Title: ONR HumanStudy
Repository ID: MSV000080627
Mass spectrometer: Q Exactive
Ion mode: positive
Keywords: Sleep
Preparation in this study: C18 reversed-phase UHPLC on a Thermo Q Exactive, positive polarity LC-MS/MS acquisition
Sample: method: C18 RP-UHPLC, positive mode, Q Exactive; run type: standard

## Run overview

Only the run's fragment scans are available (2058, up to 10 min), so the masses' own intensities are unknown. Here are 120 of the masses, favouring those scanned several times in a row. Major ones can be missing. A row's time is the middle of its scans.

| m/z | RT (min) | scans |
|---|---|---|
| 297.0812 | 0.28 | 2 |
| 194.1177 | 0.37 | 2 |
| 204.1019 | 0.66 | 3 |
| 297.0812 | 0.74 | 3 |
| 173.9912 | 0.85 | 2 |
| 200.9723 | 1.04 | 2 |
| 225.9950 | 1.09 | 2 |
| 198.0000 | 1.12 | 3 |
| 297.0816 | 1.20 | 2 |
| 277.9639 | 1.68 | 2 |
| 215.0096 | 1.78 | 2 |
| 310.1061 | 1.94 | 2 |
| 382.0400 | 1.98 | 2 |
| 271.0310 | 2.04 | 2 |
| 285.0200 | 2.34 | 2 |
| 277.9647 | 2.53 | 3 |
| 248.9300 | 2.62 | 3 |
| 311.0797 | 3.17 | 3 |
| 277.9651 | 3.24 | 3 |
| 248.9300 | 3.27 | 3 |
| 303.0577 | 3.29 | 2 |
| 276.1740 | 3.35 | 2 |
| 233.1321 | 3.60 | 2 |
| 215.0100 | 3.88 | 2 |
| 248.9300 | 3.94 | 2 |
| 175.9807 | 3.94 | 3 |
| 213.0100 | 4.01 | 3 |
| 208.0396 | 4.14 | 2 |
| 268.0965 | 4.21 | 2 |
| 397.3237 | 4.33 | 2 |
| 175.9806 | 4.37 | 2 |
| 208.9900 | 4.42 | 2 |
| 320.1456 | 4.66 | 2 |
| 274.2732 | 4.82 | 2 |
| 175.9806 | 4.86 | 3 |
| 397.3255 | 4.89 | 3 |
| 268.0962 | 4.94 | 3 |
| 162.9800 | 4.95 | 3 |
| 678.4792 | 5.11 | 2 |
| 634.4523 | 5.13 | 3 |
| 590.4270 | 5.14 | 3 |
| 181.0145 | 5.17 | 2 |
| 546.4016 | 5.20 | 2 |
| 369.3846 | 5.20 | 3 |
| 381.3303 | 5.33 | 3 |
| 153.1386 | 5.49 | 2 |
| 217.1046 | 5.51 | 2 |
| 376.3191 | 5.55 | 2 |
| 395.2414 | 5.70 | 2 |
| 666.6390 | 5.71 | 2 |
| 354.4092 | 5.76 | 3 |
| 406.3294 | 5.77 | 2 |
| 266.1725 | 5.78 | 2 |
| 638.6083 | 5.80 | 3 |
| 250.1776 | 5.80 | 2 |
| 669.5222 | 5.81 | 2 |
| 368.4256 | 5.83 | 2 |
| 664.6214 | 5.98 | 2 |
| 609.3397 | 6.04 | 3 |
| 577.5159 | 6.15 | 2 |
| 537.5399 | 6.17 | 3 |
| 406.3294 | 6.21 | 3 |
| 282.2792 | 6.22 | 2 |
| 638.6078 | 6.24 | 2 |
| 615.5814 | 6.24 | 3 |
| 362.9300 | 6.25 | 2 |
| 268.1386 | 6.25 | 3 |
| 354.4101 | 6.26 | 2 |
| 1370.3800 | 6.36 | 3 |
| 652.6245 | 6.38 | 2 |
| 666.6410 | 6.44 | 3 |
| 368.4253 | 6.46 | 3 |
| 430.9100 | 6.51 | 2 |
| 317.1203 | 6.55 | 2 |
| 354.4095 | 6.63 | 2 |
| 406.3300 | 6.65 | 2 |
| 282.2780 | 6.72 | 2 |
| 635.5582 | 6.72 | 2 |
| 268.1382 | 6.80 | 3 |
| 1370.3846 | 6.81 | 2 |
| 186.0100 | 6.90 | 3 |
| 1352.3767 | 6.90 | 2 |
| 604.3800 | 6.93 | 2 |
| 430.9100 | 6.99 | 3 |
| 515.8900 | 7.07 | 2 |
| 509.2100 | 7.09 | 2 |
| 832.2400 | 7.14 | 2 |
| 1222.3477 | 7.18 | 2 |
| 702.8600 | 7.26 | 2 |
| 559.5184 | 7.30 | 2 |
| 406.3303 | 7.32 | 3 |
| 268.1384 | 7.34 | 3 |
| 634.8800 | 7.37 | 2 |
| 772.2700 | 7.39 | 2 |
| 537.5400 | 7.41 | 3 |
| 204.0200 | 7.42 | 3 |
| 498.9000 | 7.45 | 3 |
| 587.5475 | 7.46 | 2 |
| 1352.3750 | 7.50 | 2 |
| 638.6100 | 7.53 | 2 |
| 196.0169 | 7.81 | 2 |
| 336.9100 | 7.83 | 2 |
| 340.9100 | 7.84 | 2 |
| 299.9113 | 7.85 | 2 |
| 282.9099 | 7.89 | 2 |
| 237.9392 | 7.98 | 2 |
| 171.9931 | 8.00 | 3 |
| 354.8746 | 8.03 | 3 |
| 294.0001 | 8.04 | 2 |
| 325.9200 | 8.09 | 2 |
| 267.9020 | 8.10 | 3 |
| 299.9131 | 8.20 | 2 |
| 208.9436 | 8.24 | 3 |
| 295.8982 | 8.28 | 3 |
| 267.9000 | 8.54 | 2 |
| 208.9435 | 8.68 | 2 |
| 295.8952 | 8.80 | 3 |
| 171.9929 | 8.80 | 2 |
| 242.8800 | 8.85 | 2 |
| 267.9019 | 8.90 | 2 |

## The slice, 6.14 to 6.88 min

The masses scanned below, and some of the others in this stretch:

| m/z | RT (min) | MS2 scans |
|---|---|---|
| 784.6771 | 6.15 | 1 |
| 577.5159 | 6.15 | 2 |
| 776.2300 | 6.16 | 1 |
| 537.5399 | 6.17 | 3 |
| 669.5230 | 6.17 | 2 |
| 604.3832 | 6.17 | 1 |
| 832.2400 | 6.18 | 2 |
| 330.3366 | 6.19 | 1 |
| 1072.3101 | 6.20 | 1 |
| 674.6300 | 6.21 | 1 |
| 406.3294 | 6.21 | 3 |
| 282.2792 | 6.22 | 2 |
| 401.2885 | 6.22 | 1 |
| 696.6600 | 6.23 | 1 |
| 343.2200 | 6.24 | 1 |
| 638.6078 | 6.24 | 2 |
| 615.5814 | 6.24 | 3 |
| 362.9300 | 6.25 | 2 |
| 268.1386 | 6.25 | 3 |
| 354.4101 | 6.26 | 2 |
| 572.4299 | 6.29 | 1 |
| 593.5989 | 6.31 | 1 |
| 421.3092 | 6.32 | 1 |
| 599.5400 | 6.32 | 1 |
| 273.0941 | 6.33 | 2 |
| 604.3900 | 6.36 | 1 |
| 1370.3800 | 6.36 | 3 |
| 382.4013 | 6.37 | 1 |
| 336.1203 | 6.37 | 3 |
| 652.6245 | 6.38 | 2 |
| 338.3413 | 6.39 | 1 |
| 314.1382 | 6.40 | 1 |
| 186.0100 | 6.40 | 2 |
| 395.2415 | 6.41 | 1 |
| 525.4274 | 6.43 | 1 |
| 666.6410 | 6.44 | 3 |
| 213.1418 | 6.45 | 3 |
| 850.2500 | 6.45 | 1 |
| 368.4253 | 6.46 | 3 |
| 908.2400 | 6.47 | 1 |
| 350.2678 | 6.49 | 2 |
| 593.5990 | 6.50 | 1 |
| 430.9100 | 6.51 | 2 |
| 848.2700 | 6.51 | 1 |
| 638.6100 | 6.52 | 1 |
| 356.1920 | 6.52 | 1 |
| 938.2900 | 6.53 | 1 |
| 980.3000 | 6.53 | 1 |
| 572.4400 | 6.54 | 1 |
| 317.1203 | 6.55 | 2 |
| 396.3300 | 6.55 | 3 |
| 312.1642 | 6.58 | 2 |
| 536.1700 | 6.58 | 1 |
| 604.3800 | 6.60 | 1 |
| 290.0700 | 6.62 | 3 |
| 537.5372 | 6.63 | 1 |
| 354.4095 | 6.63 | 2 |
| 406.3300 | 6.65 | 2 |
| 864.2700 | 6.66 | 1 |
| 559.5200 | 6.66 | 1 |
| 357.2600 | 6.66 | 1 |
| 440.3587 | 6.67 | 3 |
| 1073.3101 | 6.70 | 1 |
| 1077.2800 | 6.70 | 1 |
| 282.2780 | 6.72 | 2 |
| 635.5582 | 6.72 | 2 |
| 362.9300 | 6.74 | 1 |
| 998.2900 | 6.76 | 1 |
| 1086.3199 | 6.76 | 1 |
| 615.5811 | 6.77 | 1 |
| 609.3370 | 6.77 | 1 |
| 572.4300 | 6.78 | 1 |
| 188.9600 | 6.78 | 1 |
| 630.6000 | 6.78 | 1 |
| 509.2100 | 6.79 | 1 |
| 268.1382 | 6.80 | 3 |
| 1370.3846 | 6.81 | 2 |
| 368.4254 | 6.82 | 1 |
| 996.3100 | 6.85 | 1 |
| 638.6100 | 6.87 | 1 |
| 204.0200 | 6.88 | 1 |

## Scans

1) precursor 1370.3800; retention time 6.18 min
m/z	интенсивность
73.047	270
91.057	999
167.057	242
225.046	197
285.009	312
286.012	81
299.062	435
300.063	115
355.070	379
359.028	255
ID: Reads as siloxane background ion. Confidence 0.95.

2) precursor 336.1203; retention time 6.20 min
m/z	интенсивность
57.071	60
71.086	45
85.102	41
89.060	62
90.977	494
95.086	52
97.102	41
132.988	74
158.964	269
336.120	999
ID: Tentative composition C18H19NNaO4+.

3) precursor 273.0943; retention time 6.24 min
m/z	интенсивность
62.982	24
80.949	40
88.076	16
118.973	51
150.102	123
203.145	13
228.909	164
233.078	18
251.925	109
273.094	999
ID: Tentative composition C10H18NaO7+. This ion alone may not settle the call.

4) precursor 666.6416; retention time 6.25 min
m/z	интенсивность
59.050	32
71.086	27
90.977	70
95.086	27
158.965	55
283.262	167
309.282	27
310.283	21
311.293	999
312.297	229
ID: Tentative composition C42H84NO4+. Confidence 0.64.
Peaks: m/z 283.262 C18H35O2+; m/z 311.293 C20H39O2+

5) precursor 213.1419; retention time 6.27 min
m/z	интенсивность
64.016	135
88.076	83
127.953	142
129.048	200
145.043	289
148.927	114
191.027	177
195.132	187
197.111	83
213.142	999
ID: Precursor loses H2O to 195.132.

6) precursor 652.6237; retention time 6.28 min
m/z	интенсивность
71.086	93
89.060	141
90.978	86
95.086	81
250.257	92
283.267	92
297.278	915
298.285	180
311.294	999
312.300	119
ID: Tentative composition C41H82NO4+.
Peaks: m/z 71.086 C5H11+; m/z 95.086 C7H11+; m/z 297.278 C19H37O2+; m/z 311.294 C20H39O2+

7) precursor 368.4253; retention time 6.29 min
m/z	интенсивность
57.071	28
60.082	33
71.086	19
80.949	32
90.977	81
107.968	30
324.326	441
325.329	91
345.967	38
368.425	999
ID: Tentative composition C25H54N+. This scan alone may not settle the call.

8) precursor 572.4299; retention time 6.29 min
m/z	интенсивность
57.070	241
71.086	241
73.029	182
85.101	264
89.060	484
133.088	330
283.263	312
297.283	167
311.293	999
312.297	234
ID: No annotation.

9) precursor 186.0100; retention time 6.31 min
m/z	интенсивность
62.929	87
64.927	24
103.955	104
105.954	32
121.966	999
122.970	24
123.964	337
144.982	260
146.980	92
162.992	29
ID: Reads as inorganic or metal-containing ion. Confidence 0.80.

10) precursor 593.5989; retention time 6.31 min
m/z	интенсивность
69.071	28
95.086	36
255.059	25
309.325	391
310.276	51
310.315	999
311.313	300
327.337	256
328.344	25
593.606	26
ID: The ion is C38H77N2O2+. Much of the strong signal is not assigned to this ion.

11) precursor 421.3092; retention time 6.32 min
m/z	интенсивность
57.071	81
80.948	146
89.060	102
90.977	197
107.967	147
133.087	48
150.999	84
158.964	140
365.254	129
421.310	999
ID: Unassigned.

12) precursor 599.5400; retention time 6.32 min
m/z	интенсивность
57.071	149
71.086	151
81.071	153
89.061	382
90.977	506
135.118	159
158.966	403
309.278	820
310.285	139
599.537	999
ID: Not annotated.

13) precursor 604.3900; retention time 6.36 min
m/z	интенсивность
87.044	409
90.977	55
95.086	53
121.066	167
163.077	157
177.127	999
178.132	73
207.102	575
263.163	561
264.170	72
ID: Not annotated.

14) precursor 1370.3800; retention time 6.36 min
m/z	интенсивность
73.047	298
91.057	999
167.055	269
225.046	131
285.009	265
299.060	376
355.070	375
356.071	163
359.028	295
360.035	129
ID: Reads as siloxane background ion. Confidence 0.95.

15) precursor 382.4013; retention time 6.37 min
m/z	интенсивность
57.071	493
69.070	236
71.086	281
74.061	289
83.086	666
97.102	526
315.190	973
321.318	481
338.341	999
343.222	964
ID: No confident match or formula.

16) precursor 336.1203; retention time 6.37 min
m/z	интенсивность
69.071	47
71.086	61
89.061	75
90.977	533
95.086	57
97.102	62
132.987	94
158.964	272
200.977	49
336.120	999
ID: Tentative composition C18H19NNaO4+.

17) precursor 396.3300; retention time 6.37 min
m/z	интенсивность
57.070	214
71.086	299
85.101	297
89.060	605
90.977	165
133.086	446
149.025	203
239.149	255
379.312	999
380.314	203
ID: The ion is C20H46NO6+. Confidence 1.00.
Peaks: m/z 57.070 C4H9+; m/z 71.086 C5H11+; m/z 85.101 C6H13+; m/z 89.060 C4H9O2+; m/z 133.086 C6H13O3+; m/z 239.149 C10H23O6+

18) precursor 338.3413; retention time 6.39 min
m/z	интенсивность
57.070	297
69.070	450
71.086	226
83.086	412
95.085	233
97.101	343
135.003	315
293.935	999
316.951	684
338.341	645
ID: The ion is C22H44NO+. Confidence 0.97. Class: Fatty Acyls.
Peaks: m/z 57.070 C4H9+; m/z 69.070 C5H9+; m/z 71.086 C5H11+; m/z 83.086 C6H11+; m/z 95.085 C7H11+; m/z 97.101 C7H13+; m/z 338.341 C22H44NO+ (precursor)

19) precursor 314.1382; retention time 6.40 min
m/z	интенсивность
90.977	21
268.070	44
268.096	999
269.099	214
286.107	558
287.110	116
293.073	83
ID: [M+H]+ of C18H19NO4; best candidate, uncertain: Coumarin 314, CCOC(=O)c1cc2cc3c4c(c2oc1=O)CCCN4CCC3. Confidence 0.63.
Chance of each structure for C18H19NO4 [M+H]+: Coumarin 314, CCOC(=O)c1cc2cc3c4c(c2oc1=O)CCCN4CCC3, p=63%; other, p=37%
Peaks: m/z 268.096 C16H14NO3+ (C2H6O lost); m/z 286.107 C16H16NO4+ (C2H4 lost)

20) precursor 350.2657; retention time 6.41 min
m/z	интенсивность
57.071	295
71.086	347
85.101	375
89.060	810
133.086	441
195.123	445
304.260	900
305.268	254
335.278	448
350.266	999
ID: Tentative composition C21H36NO3+. This scan alone may not settle the call. Confidence 0.72.
Peaks: m/z 57.071 C4H9+; m/z 71.086 C5H11+; m/z 85.101 C6H13+; m/z 350.266 C21H36NO3+ (precursor)

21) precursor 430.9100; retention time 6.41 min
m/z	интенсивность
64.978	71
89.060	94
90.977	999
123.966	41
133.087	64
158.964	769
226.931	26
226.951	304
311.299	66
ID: Reads as salt cluster ion. Confidence 0.80.

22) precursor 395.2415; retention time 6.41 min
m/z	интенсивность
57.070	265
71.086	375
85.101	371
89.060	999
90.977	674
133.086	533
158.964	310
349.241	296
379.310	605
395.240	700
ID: Unassigned.

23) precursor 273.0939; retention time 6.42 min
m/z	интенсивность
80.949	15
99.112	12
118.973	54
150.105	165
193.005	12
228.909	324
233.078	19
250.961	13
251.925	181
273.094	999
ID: Tentative composition C10H18NaO7+. This ion alone may not settle the call.

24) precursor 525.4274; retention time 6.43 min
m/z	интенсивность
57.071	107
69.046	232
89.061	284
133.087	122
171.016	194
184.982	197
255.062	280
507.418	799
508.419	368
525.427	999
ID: Precursor loses H2O to 507.418.

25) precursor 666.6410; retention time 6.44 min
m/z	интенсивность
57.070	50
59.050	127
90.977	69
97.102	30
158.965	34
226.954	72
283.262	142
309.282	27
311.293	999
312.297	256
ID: Tentative composition C42H84NO4+. Confidence 0.64.
Peaks: m/z 57.070 C4H9+; m/z 59.050 C3H7O+; m/z 283.262 C18H35O2+; m/z 311.293 C20H39O2+

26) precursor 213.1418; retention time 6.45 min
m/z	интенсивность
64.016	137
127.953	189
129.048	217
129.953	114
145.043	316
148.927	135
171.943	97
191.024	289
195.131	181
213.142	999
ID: Precursor loses H2O to 195.131.

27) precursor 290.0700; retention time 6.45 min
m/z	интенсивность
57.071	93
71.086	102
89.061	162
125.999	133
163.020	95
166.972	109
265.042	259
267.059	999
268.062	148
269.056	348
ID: Unassigned.

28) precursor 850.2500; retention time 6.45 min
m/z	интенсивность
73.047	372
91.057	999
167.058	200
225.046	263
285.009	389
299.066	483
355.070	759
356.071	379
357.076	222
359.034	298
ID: Reads as siloxane background ion. Confidence 0.95.

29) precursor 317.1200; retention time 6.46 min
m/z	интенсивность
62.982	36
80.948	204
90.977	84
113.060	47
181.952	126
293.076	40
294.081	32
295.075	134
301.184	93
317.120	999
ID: Tentative composition C12H22NaO8+. This ion alone may not settle the call.

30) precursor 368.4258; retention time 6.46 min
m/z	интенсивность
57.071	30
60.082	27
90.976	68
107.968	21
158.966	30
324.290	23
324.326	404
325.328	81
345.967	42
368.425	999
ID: Tentative composition C25H54N+. This scan alone may not settle the call.

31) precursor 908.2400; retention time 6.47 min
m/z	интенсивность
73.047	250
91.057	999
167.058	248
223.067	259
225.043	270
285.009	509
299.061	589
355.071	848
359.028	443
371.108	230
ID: Reads as siloxane background ion. Confidence 0.95.

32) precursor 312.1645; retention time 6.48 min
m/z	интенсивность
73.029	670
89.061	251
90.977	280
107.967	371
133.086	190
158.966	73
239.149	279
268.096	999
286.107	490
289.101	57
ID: The ion is C12H26NO8+. This scan alone may not settle the call. Much of the strong signal is not assigned to this ion.

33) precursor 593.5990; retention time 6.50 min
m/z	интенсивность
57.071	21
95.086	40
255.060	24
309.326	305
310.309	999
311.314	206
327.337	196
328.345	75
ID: [M+H]+ of C38H76N2O2; probably CCCCCCCCCCCCCCCCCC(=O)NCCNC(=O)CCCCCCCCCCCCCCCCC or a near isomer. Confidence 0.75.
Peaks: m/z 95.086 C7H11+; m/z 309.326 C20H41N2+; m/z 310.309 C20H40NO+; m/z 327.337 C20H43N2O+

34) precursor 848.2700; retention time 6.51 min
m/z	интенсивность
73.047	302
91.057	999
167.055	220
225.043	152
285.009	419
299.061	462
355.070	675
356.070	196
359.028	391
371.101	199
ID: Reads as siloxane background ion. Confidence 0.95.

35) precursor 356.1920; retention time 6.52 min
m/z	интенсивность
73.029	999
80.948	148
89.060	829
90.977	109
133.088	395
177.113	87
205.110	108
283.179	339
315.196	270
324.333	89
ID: Unassigned.

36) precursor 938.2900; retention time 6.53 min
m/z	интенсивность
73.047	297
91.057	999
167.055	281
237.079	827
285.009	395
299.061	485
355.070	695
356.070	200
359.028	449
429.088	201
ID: Reads as siloxane background ion. Confidence 0.95.

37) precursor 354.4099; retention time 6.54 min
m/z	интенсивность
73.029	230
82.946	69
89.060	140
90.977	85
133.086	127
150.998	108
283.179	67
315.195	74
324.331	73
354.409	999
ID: No annotation.

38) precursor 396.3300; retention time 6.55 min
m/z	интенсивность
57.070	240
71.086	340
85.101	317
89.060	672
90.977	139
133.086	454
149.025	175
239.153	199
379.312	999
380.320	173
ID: The ion is C20H46NO6+. Confidence 1.00. Class: Organooxygen compounds.
Peaks: m/z 57.070 C4H9+; m/z 71.086 C5H11+; m/z 85.101 C6H13+; m/z 89.060 C4H9O2+; m/z 133.086 C6H13O3+

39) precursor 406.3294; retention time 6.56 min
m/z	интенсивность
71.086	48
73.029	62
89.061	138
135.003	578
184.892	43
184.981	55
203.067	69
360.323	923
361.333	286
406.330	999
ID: Tentative composition C23H45NNaO3+. This ion alone may not settle the call. Confidence 0.71.
Peaks: m/z 71.086 C5H11+; m/z 73.029 C3H5O2+; m/z 360.323 C22H43NNaO+ (CH2O2 lost); m/z 406.330 C23H45NNaO3+ (precursor)

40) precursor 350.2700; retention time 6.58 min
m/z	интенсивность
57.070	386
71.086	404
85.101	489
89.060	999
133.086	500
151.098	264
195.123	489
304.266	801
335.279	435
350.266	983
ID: [M+H]+ of C21H35NO3; a weak lead is 2-(dodecylamino)-3-(4-hydroxyphenyl)propanoic acid, CCCCCCCCCCCCNC(Cc1ccc(O)cc1)C(=O)O or something close to it. This scan alone may not settle the call. Confidence 0.55.
Chance of each structure for C21H35NO3 [M+H]+: 2-(dodecylamino)-3-(4-hydroxyphenyl)propanoic acid, CCCCCCCCCCCCNC(Cc1ccc(O)cc1)C(=O)O, p=22%; 2-amino-3-(4-dodecoxyphenyl)propanoic acid, CCCCCCCCCCCCOc1ccc(CC(N)C(=O)O)cc1, p=7%; other, p=71%
Peaks: m/z 57.070 C4H9+; m/z 71.086 C5H11+; m/z 85.101 C6H13+; m/z 151.098 C9H13NO+•; m/z 304.266 C20H34NO+ (CH2O2 lost); m/z 350.266 C21H36NO3+ (precursor)

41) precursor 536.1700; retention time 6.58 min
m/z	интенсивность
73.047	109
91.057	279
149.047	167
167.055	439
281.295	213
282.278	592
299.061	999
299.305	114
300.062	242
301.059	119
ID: Reads as siloxane background ion. Confidence 0.95.

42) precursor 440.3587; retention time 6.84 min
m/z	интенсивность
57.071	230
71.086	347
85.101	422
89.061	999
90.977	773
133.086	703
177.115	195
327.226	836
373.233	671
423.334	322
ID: Ion C22H50NO7+, likely [M+NH4]+ of C22H46O7; structure open. Confidence 0.86. Class: Organooxygen compounds.
Chance of each structure for C22H46O7 [M+NH4]+: CCCCCCCCCCOCCOCCOCCOCCOCCOCCO, p=30%; CC(C)CCCCCCCOCCOCCOCCOCCOCCOCCO, p=4%; other, p=66%
Peaks: m/z 57.071 C4H9+; m/z 71.086 C5H11+; m/z 85.101 C6H13+; m/z 89.061 C4H9O2+; m/z 133.086 C6H13O3+; m/z 177.115 C11H15NO+•; m/z 423.334 C22H47O7+ (NH3 lost)

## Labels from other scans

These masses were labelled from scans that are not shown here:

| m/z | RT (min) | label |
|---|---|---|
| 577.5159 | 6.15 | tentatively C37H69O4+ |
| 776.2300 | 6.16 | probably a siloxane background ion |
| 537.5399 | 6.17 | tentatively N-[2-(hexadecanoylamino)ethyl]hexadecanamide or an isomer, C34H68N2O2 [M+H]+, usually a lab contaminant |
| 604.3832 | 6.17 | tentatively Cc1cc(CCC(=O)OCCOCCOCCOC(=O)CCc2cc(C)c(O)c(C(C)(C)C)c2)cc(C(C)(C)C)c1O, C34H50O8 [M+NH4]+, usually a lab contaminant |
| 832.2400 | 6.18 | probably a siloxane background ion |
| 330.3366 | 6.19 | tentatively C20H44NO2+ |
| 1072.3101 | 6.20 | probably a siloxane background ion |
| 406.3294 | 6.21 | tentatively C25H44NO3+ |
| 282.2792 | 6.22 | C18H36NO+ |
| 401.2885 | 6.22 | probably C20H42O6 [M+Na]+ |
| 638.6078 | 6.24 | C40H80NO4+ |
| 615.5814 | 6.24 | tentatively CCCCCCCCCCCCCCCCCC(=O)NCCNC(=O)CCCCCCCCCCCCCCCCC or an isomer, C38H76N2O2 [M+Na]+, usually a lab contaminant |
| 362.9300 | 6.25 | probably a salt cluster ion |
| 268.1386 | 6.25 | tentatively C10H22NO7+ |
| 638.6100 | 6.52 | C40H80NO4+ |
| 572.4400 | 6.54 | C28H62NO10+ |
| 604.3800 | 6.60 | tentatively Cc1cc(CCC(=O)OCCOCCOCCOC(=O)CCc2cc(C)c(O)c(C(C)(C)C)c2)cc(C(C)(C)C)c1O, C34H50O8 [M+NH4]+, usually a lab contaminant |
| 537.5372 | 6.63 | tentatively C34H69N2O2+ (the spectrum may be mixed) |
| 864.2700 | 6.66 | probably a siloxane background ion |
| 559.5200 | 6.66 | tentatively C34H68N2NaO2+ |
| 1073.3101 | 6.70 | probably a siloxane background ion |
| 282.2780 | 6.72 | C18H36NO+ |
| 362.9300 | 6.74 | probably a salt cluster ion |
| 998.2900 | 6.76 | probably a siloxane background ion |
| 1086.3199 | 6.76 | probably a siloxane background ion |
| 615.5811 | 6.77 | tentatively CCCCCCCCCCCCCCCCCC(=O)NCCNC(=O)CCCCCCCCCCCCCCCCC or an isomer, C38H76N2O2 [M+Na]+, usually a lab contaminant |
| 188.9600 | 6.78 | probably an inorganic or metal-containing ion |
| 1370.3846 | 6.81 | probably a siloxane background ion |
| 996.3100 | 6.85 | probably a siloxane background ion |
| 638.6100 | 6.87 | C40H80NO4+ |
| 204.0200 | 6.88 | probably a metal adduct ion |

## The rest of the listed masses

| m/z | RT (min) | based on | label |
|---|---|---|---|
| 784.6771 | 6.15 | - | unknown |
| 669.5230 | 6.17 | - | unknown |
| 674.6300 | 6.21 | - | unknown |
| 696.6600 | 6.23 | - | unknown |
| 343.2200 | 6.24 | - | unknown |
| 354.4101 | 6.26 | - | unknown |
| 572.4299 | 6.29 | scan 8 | unknown |
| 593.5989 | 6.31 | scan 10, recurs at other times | probably C38H77N2O2+ (the spectrum may be mixed) (perhaps background, or a peak's tail) |
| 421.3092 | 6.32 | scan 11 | unknown |
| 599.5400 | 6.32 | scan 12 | unknown |
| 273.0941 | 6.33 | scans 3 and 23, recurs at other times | tentatively C10H18NaO7+ (perhaps background, or a peak's tail) |
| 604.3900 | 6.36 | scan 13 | unknown |
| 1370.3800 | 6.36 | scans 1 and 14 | probably a siloxane background ion |
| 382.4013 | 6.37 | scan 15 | unknown |
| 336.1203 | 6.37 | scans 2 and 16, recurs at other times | tentatively C18H19NNaO4+ (perhaps background, or a peak's tail) |
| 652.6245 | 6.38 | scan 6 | tentatively C41H82NO4+ |
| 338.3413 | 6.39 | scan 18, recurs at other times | C22H44NO+ (perhaps background, or a peak's tail) |
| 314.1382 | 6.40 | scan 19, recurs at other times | tentatively Coumarin 314, C18H19NO4 [M+H]+, usually a lab contaminant (perhaps background, or a peak's tail) |
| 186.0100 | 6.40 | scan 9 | probably an inorganic or metal-containing ion |
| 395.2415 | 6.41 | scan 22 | unknown |
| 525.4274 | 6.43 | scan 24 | unknown |
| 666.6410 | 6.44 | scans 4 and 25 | tentatively C42H84NO4+ |
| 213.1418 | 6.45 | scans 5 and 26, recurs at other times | unknown (perhaps background, or a peak's tail) |
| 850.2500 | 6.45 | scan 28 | probably a siloxane background ion |
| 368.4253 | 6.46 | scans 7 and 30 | tentatively C25H54N+ |
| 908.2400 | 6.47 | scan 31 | probably a siloxane background ion |
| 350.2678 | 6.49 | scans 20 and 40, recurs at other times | tentatively 2-(dodecylamino)-3-(4-hydroxyphenyl)propanoic acid or an isomer, C21H35NO3 [M+H]+ (perhaps background, or a peak's tail) |
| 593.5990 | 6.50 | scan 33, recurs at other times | likely CCCCCCCCCCCCCCCCCC(=O)NCCNC(=O)CCCCCCCCCCCCCCCCC or an isomer, C38H76N2O2 [M+H]+, usually a lab contaminant (perhaps background, or a peak's tail) |
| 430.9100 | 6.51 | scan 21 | probably a salt cluster ion |
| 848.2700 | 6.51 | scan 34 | probably a siloxane background ion |
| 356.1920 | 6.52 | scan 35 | unknown |
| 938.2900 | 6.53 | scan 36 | probably a siloxane background ion |
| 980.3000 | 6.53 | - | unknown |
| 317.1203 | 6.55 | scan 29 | tentatively C12H22NaO8+ |
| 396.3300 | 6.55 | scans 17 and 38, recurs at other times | C20H46NO6+ (perhaps background, or a peak's tail) |
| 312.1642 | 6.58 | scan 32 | probably C12H26NO8+ (the spectrum may be mixed) |
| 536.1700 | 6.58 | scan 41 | probably a siloxane background ion |
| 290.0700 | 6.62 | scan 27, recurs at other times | unknown (perhaps background, or a peak's tail) |
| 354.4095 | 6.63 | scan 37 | unknown |
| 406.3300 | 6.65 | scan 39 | tentatively C23H45NNaO3+ |
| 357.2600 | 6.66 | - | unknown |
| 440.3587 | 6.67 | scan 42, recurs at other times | probably C22H46O7 [M+NH4]+ (perhaps background, or a peak's tail) |
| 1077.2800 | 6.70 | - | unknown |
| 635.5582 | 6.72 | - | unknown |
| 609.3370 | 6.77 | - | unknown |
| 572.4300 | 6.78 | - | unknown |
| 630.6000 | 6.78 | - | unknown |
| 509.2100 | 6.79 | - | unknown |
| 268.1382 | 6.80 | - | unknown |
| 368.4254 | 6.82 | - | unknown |